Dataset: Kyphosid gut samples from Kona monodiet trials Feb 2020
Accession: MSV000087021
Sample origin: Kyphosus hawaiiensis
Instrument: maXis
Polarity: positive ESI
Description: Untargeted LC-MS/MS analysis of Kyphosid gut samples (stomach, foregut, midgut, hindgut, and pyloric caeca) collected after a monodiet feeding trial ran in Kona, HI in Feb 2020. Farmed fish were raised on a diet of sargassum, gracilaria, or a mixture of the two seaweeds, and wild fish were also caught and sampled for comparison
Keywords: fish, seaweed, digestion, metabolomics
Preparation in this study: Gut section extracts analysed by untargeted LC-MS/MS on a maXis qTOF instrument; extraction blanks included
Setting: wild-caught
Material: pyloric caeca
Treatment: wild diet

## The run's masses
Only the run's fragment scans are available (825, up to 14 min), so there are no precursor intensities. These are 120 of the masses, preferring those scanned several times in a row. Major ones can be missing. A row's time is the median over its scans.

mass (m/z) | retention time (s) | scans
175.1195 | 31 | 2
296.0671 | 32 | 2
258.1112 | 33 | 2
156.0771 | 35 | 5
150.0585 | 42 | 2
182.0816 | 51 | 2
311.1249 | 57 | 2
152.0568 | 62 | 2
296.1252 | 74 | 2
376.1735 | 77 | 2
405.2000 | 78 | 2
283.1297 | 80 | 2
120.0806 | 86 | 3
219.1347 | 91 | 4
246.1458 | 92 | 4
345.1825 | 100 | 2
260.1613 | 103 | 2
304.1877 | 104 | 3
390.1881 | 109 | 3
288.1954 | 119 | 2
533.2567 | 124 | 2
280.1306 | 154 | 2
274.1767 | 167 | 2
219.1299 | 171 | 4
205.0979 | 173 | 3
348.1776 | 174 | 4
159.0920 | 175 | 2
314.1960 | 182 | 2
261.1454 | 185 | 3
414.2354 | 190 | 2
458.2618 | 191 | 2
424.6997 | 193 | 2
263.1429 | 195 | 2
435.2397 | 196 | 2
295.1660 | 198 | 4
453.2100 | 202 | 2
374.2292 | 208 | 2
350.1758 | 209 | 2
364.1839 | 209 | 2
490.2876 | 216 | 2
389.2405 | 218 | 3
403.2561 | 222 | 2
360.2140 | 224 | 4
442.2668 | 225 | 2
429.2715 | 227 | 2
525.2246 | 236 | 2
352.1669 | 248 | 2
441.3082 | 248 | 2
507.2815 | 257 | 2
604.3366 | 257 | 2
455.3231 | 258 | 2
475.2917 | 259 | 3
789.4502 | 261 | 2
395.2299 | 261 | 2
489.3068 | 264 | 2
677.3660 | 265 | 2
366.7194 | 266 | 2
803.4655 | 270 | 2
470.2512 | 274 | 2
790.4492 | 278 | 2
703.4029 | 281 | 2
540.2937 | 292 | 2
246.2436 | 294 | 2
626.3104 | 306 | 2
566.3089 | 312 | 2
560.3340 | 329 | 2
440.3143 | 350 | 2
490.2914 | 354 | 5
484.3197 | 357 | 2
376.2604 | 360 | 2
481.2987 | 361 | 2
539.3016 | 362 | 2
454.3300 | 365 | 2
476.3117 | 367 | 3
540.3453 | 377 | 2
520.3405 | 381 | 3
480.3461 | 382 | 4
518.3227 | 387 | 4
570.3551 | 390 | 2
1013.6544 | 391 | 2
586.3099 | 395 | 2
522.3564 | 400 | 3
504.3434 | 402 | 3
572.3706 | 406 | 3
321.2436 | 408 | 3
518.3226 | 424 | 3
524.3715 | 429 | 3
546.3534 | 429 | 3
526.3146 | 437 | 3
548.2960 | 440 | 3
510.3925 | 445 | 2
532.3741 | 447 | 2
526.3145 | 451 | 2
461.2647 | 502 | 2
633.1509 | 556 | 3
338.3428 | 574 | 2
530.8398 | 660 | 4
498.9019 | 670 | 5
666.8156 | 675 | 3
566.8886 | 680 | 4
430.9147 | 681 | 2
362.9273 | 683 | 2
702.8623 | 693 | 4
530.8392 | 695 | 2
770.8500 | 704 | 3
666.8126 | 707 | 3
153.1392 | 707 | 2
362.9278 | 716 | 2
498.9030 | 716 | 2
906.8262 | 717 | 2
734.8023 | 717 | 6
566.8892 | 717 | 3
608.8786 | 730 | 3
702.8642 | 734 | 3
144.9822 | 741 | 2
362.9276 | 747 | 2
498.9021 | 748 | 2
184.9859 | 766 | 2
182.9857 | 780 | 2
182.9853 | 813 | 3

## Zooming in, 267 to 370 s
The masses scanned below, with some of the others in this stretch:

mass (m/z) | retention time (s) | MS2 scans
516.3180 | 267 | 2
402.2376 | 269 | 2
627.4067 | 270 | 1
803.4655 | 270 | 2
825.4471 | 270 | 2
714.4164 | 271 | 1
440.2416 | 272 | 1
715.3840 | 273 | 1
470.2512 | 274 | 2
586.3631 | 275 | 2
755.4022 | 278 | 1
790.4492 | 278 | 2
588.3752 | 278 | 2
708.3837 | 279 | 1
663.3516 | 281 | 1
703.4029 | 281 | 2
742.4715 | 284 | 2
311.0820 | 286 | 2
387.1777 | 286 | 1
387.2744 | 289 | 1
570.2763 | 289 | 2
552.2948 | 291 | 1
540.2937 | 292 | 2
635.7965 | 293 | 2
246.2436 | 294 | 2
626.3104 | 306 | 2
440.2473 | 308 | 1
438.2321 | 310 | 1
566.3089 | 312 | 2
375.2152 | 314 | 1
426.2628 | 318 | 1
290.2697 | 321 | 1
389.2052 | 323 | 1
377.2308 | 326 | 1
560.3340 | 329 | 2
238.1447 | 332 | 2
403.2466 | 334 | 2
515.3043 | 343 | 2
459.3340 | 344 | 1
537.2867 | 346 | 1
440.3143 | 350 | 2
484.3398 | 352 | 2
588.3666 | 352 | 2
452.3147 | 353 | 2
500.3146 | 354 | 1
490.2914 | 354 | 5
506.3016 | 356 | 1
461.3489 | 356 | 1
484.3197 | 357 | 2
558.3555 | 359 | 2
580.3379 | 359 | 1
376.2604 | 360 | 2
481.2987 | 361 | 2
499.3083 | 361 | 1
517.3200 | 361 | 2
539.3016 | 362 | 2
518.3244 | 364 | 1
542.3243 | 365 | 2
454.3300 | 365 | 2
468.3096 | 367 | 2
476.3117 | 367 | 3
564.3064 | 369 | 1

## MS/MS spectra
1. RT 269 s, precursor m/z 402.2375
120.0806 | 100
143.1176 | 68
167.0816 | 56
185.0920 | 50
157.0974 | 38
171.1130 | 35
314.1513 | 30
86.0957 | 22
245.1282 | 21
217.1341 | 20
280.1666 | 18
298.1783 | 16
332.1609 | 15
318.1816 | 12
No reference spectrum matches. Formula: undetermined. Small ions: 120.0806 C8H10N+, 86.0957 C5H12N+.

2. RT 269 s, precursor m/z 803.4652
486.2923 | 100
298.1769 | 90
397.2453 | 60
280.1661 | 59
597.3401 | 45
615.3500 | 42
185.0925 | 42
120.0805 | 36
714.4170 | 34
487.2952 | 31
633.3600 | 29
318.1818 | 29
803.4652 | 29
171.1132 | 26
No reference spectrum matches. Formula: undetermined. Small ions: 120.0805 C8H10N+.

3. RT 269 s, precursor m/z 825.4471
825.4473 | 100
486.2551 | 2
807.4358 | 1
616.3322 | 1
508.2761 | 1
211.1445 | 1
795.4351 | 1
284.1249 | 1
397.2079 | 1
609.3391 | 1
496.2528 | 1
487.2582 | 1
Tentative composition C39H62N8NaO10+. Confidence 0.50.
Assigned peaks: 825.4473 C39H62N8NaO10+ precursor; 807.4358 C39H60N8NaO9+ loss of H2O; 795.4351 C38H60N8NaO9+ loss of CH2O

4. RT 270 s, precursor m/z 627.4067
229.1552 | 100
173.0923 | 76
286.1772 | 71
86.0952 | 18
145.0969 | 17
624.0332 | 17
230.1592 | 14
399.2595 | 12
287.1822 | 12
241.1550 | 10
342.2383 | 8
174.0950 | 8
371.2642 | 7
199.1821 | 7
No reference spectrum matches. Formula: undetermined. Small ions: 145.0969 C6H13N2O2+.

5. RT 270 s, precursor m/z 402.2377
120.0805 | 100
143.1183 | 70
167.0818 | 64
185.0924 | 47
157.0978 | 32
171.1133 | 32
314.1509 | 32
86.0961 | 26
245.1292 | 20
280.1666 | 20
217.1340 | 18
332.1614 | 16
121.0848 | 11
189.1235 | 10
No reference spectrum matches. Formula: undetermined. Small ions: 143.1183 C7H15N2O+, 120.0805 C8H10N+, 86.0961 C5H12N+.

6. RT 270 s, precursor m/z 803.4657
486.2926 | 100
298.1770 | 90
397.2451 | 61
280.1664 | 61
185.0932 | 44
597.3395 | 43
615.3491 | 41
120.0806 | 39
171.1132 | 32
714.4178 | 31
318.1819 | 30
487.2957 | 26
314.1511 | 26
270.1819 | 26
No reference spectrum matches. Formula: undetermined. Small ions: 120.0806 C8H10N+.

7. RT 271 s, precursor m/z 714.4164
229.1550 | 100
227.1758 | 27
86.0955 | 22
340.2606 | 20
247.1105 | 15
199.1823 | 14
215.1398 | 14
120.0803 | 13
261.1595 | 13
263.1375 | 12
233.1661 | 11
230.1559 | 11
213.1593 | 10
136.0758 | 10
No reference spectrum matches. Formula: undetermined. Small ions: 136.0758 C8H10NO+, 120.0803 C8H10N+, 86.0955 C5H12N+.

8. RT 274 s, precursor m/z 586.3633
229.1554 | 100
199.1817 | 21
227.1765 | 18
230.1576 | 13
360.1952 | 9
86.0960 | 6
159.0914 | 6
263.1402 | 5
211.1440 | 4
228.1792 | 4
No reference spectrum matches. Formula: undetermined. Small ions: 159.0914 C10H11N2+, 86.0960 C5H12N+.

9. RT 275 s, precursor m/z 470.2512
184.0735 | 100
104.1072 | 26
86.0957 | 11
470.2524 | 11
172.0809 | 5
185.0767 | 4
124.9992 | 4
Tentatively the lipid LPC 12:1;O2 (C20H40NO9P, [M+H]+). Confidence 0.54.
Assigned peaks: 470.2524 C20H41NO9P+ precursor; 184.0735 C5H15NO4P+; 124.9992 C2H6O4P+; 104.1072 C5H14NO+; 86.0957 C5H12N+

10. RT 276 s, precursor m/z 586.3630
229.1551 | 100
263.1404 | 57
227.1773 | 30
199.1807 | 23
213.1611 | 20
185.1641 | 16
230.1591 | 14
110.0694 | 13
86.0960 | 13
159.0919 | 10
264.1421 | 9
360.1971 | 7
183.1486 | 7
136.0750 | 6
Tentative composition C31H48N5O6+. This spectrum alone may not be enough to confirm it. Confidence 0.56.
Assigned peaks: 263.1404 C17H17N3+•; 229.1551 C11H21N2O3+; 199.1807 C11H23N2O+; 185.1641 C10H21N2O+; 183.1486 C10H19N2O+; 159.0919 C10H11N2+; 136.0750 C8H10NO+; 86.0960 C5H12N+

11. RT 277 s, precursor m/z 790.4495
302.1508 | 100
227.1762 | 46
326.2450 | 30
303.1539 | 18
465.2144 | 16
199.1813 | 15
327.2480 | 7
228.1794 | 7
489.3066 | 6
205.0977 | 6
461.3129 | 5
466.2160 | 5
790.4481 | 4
[M+H]+ of C42H59N7O8; a weak lead is CCC(C)C(NC(=O)C(N)CC(C)C)C(=O)NC(C(=O)NC(Cc1ccc(O)cc1)C(=O)N1CCCC1C(=O)NC(Cc1c[nH]c2ccccc12)C(=O)O)C(C)C or something close to it. Confidence 0.51. Class: Polypeptides.
Chance of each structure for C42H59N7O8 [M+H]+: CCC(C)C(NC(=O)C(N)CC(C)C)C(=O)NC(C(=O)NC(Cc1ccc(O)cc1)C(=O)N1CCCC1C(=O)NC(Cc1c[nH]c2ccccc12)C(=O)O)C(C)C: 0.31; something else: 0.69
Assigned peaks: 790.4481 C42H60N7O8+ precursor; 489.3066 C26H41N4O5+; 227.1762 C12H23N2O2+; 205.0977 C11H13N2O2+

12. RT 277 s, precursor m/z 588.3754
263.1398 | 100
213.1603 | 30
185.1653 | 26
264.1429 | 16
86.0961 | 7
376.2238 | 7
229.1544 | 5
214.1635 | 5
C31H50N5O6+; most likely C31H49N5O6 as [M+H]+. No structure assigned. Confidence 0.99. Class: Polypeptides.
Chance of each structure for C31H49N5O6 [M+H]+: CCC(C)C(NC(=O)C(N)C(C)C)C(=O)NC(C(=O)N1CCCC1C(=O)NC(Cc1ccccc1)C(=O)O)C(C)CC (in silico): 0.11; something else: 0.89
Assigned peaks: 263.1398 C14H19N2O3+; 229.1544 C11H21N2O3+; 213.1603 C11H21N2O2+; 185.1653 C10H21N2O+; 86.0961 C5H12N+

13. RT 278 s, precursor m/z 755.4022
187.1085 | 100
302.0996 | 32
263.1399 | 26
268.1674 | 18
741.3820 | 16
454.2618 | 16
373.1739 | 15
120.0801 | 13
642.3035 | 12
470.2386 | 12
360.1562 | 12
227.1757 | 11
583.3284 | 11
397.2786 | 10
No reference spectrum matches. Formula: undetermined. Small ions: 120.0801 C8H10N+.

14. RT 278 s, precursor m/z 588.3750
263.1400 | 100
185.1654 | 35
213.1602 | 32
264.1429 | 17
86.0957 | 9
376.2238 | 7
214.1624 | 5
C31H50N5O6+; most likely C31H49N5O6 as [M+H]+. No structure assigned. Confidence 0.99.
Chance of each structure for C31H49N5O6 [M+H]+: CCC(C)C(NC(=O)C(N)C(C)C)C(=O)NC(C(=O)N1CCCC1C(=O)NC(Cc1ccccc1)C(=O)O)C(C)CC (in silico): 0.11; something else: 0.89
Assigned peaks: 263.1400 C14H19N2O3+; 213.1602 C11H21N2O2+; 185.1654 C10H21N2O+; 86.0957 C5H12N+

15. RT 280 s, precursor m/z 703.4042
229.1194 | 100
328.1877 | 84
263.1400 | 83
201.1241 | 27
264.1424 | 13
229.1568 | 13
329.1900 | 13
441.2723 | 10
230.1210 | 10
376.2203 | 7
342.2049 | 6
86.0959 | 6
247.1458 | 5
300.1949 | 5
C35H55N6O9+; most likely C35H54N6O9 as [M+H]+. No structure assigned. Confidence 0.98.
Assigned peaks: 342.2049 C21H28NO3+; 300.1949 C19H26NO2+; 263.1400 C14H19N2O3+; 229.1568 C14H19N3+•; 229.1194 C11H13N6+; 201.1241 C9H17N2O3+; 86.0959 C5H12N+

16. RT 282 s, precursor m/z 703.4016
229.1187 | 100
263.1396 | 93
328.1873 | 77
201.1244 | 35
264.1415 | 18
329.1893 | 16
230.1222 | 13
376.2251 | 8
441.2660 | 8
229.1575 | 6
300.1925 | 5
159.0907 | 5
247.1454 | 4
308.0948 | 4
C35H55N6O9+; most likely C35H54N6O9 as [M+H]+. No structure assigned. Confidence 0.97.
Assigned peaks: 441.2660 C16H37N6O8+; 376.2251 C25H30NO2+; 263.1396 C14H19N2O3+; 229.1575 C16H21O+; 159.0907 C10H11N2+

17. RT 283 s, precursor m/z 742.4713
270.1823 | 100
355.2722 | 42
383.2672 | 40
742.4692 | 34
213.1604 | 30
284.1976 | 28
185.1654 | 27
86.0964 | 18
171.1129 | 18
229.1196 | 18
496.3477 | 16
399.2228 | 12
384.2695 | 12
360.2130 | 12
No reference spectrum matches. Formula: undetermined. Small ions: 86.0964 C5H12N+.

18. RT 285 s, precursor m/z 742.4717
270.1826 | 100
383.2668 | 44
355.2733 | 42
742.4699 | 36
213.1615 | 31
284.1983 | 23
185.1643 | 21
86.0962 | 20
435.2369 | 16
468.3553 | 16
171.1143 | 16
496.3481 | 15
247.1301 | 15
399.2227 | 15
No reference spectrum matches. Formula: undetermined. Small ions: 86.0962 C5H12N+.

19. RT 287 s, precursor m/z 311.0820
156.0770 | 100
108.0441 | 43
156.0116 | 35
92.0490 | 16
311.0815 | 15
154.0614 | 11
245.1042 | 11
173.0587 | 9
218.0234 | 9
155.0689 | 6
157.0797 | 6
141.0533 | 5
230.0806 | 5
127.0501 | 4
[M+H]+ of C12H14N4O4S, probably Sulfadimethoxine, COc1cc(NS(=O)(=O)c2ccc(N)cc2)nc(OC)n1. Confidence 0.79.
Chance of each structure for C12H14N4O4S [M+H]+: Sulfadimethoxine, COc1cc(NS(=O)(=O)c2ccc(N)cc2)nc(OC)n1: 0.79; sulphamoprine, COc1cc(OC)nc(NS(=O)(=O)c2ccc(N)cc2)n1: 0.09; Sulfadoxine, COc1ncnc(NS(=O)(=O)c2ccc(N)cc2)c1OC: 0.05; something else: 0.07
Assigned peaks: 311.0815 C12H15N4O4S+ precursor; 218.0234 C6H8N3O4S+ from *S(=O)(=O)Nc1cc(OC)nc(OC)n1; 156.0770 C6H10N3O2+ from *Nc1cc(OC)nc(OC)n1; 156.0116 C6H6NO2S+ from *S(=O)(=O)c1ccc(N)cc1; 154.0614 C6H8N3O2+ from *Nc1cc(OC)nc(OC)n1; 127.0501 C5H7N2O2+; 108.0441 C6H6NO+; 92.0490 C6H6N+ from *c1ccc(N)cc1

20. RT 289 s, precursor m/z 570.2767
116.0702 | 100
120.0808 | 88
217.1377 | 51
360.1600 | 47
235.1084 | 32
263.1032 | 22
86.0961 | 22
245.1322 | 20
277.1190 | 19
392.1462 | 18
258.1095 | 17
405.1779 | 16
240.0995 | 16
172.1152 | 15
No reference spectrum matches. Formula: undetermined. Small ions: 120.0808 C8H10N+, 116.0702 C5H10NO2+, 86.0961 C5H12N+.

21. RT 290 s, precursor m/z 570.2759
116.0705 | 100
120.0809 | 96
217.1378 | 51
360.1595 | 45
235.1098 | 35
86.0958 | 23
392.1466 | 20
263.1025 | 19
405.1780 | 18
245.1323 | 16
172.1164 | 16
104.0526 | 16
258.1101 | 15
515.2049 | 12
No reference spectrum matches. Formula: undetermined. Small ions: 120.0809 C8H10N+, 116.0705 C5H10NO2+, 86.0958 C5H12N+.

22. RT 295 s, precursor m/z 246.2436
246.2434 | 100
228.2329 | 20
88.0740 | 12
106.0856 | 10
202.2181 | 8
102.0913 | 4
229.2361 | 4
Ion formula C14H32NO2+; adduct and structure open. Confidence 1.00. Class: Fatty Acyls.
Assigned peaks: 246.2434 C14H32NO2+ precursor; 228.2329 C14H30NO+ loss of H2O

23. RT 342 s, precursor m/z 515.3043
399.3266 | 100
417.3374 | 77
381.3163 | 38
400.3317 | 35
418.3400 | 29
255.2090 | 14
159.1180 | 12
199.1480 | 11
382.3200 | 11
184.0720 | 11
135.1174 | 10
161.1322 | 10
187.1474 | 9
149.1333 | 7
Ion formula C27H47O7S+; adduct and structure open. Confidence 1.00. Class: Steroids and steroid derivatives.
Assigned peaks: 417.3374 C27H45O3+ loss of H2O4S; 399.3266 C24H47O2S+; 381.3163 C24H45OS+; 255.2090 C19H27+; 199.1480 C15H19+; 187.1474 C14H19+; 161.1322 C12H17+; 135.1174 C10H15+

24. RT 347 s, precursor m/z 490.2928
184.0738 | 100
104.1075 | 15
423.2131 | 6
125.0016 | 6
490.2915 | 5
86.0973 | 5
Lipid: LPC 16:3 (C24H44NO7P, [M+H]+).
Assigned peaks: 490.2915 C24H45NO7P+ precursor; 184.0738 C5H15NO4P+; 104.1075 C5H14NO+

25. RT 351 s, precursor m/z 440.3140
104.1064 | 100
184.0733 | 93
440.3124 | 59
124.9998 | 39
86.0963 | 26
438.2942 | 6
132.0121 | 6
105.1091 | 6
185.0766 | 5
C21H47NO6P+; most likely C21H46NO6P as [M+H]+. No structure assigned. Confidence 0.97.
Assigned peaks: 440.3124 C21H47NO6P+ precursor; 184.0733 C5H15NO4P+; 124.9998 C2H6O4P+; 104.1064 C5H14NO+; 86.0963 C5H12N+

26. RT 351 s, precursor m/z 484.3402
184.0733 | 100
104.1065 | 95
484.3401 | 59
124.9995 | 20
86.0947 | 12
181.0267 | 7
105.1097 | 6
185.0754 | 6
Tentative composition C23H51NO7P+. Confidence 0.80.
Assigned peaks: 484.3401 C23H51NO7P+ precursor; 184.0733 C5H15NO4P+; 124.9995 C2H6O4P+; 104.1065 C5H14NO+

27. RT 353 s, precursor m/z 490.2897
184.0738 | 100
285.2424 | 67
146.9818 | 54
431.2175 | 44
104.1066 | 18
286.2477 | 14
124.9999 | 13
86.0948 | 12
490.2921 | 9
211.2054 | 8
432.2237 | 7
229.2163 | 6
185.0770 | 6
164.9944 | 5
C22H46NO7P, [M+Na]+: LPC 14:0 or an isomer (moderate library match).
Assigned peaks: 490.2921 C22H46NNaO7P+ precursor; 431.2175 C19H37NaO7P+ loss of C3H9N; 285.2424 C17H33O3+; 146.9818 C2H5NaO4P+; 104.1066 C5H14NO+

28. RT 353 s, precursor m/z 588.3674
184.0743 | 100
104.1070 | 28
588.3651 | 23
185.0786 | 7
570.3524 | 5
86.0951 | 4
Lipid PC 22:3 (C30H54NO8P, [M+H]+); chains and positions are not fixed. Confidence 0.93.
Assigned peaks: 588.3651 C30H55NO8P+ precursor; 570.3524 C30H53NO7P+ loss of H2O; 104.1070 C5H14NO+

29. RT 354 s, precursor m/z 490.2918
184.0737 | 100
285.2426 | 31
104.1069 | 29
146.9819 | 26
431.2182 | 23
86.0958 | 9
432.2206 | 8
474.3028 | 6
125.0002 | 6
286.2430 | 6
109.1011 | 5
Tentative: LPC 14:0 (C22H46NO7P, [M+Na]+).
Assigned peaks: 431.2182 C19H37NaO7P+ loss of C3H9N; 285.2426 C17H33O3+; 146.9819 C2H5NaO4P+; 109.1011 C8H13+; 104.1069 C5H14NO+; 86.0958 C5H12N+

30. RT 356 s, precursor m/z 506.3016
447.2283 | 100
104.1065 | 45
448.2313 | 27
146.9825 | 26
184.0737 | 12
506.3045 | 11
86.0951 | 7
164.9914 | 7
Tentative composition C23H50KNO6P+. Confidence 0.51.
Assigned peaks: 506.3045 C23H50KNO6P+ precursor; 447.2283 C20H41KO6P+ loss of C3H9N; 104.1065 C5H14NO+

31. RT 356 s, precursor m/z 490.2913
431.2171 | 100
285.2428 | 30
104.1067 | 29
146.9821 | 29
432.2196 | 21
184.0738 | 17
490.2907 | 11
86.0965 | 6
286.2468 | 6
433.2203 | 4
C22H46NO7P, [M+Na]+: LPC 14:0 or an isomer (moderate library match).
Assigned peaks: 490.2907 C22H46NNaO7P+ precursor; 431.2171 C19H37NaO7P+ loss of C3H9N; 285.2428 C17H33O3+; 146.9821 C2H5NaO4P+; 104.1067 C5H14NO+; 86.0965 C5H12N+

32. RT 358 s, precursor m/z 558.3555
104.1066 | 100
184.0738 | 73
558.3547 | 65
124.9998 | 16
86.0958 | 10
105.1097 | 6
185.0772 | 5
Fragments are those of a lysophosphatidylcholine. Mass fits LPC 21:4, C29H52NO7P, as [M+H]+.
Assigned peaks: 558.3547 C29H53NO7P+ precursor; 184.0738 C5H15NO4P+; 124.9998 C2H6O4P+; 104.1066 C5H14NO+; 86.0958 C5H12N+

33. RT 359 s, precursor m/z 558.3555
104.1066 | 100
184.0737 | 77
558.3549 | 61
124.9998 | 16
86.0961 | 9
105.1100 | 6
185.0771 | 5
LPC 21:4, C29H52NO7P, [M+H]+; lysophosphatidylcholine by its class-specific fragments.
Assigned peaks: 558.3549 C29H53NO7P+ precursor; 184.0737 C5H15NO4P+; 124.9998 C2H6O4P+; 104.1066 C5H14NO+; 86.0961 C5H12N+

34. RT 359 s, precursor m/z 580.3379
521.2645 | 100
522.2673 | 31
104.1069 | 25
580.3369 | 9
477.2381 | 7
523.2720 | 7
Comes out with scan 32, and together they fit one molecule, C29H52NO7P, as [M+H]+ there and [M+Na]+ here. Tentatively the lipid LPC 21:4 (C29H52NO7P, [M+Na]+). Confidence 0.62.
Assigned peaks: 580.3369 C29H52NNaO7P+ precursor; 521.2645 C26H43NaO7P+ loss of C3H9N; 477.2381 C24H39NaO6P+; 104.1069 C5H14NO+

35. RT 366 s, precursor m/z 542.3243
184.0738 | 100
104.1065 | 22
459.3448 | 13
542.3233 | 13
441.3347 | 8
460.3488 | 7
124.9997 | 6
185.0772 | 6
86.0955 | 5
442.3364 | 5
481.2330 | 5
lysophosphatidylcholine; LPC 20:5; C28H48NO7P; [M+H]+. Double-bond position and branching are not determined.
Assigned peaks: 542.3233 C28H49NO7P+ precursor; 184.0738 C5H15NO4P+; 124.9997 C2H6O4P+; 104.1065 C5H14NO+; 86.0955 C5H12N+

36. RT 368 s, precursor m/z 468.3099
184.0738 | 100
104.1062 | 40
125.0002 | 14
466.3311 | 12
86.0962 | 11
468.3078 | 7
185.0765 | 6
lysophosphatidylcholine; LPC 14:0; C22H46NO7P; [M+H]+.
Assigned peaks: 468.3078 C22H47NO7P+ precursor; 184.0738 C5H15NO4P+; 125.0002 C2H6O4P+; 104.1062 C5H14NO+; 86.0962 C5H12N+

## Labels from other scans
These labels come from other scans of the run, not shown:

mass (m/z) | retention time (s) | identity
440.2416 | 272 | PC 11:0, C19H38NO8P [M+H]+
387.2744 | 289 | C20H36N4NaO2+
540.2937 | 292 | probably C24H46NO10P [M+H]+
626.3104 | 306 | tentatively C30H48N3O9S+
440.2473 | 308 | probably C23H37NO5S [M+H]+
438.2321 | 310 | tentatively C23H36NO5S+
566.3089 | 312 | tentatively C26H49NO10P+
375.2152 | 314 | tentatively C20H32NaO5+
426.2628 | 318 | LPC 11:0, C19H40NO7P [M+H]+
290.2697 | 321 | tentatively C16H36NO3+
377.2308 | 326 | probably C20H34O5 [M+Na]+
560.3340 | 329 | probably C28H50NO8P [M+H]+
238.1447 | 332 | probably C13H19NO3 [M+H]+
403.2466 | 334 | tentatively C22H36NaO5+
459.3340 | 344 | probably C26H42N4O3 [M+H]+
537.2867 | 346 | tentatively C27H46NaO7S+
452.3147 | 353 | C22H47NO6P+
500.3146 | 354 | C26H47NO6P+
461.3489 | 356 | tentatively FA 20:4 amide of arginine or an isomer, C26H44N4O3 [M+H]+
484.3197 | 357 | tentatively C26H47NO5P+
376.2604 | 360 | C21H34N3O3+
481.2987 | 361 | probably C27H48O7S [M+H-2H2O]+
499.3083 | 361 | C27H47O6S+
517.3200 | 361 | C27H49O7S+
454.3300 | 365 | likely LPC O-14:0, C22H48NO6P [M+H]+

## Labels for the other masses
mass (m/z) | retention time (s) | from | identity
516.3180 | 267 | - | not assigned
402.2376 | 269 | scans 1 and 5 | not assigned
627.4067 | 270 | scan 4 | not assigned
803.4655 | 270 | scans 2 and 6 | not assigned
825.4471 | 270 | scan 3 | tentatively C39H62N8NaO10+
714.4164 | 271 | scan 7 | not assigned
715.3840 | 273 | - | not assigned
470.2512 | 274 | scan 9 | tentatively LPC 12:1;O2, C20H40NO9P [M+H]+
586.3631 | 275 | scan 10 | tentatively C31H48N5O6+
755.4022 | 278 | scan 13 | not assigned
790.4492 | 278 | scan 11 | tentatively CCC(C)C(NC(=O)C(N)CC(C)C)C(=O)NC(C(=O)NC(Cc1ccc(O)cc1)C(=O)N1CCCC1C(=O)NC(Cc1c[nH]c2ccccc12)C(=O)O)C(C)C or an isomer, C42H59N7O8 [M+H]+
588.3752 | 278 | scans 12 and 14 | probably C31H49N5O6 [M+H]+
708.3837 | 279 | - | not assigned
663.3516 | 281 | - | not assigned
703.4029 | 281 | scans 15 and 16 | probably C35H54N6O9 [M+H]+
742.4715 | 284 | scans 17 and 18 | not assigned
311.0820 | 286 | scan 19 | likely Sulfadimethoxine, C12H14N4O4S [M+H]+, often an added standard
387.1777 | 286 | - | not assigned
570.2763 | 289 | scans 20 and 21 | not assigned
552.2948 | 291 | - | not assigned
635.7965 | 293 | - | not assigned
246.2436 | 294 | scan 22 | C14H32NO2+
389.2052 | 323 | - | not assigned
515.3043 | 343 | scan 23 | C27H47O7S+
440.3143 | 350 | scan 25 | probably C21H46NO6P [M+H]+
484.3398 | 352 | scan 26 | tentatively C23H51NO7P+
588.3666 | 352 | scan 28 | PC 22:3, C30H54NO8P [M+H]+
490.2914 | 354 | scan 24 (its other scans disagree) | LPC 16:3, C24H44NO7P [M+H]+
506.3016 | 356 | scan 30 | tentatively C23H50KNO6P+
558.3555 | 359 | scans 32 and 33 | LPC 21:4, C29H52NO7P [M+H]+
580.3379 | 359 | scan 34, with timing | probably [M+Na]+ of the molecule that gives 558.3555 (LPC 21:4)
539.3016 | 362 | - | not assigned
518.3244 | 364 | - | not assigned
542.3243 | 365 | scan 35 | LPC 20:5, C28H48NO7P [M+H]+
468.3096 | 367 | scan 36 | LPC 14:0, C22H46NO7P [M+H]+
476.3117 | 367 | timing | probably [M+Na]+ of the molecule that gives 454.3300 (likely LPC O-14:0)
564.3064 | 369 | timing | probably [M+Na]+ of the molecule that gives 542.3243 (LPC 20:5)

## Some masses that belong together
- At 359 s, 2 masses probably come from one molecule, LPC 21:4 (C29H52NO7P): 558.3555 [M+H]+ and 580.3379 [M+Na]+.
- At 365 s, 2 masses probably come from one molecule, LPC 20:5 (C28H48NO7P): 542.3243 [M+H]+ and 564.3064 [M+Na]+.
- At 365 s, 2 masses probably come from one molecule, likely LPC O-14:0 (C22H48NO6P): 454.3300 [M+H]+ and 476.3117 [M+Na]+.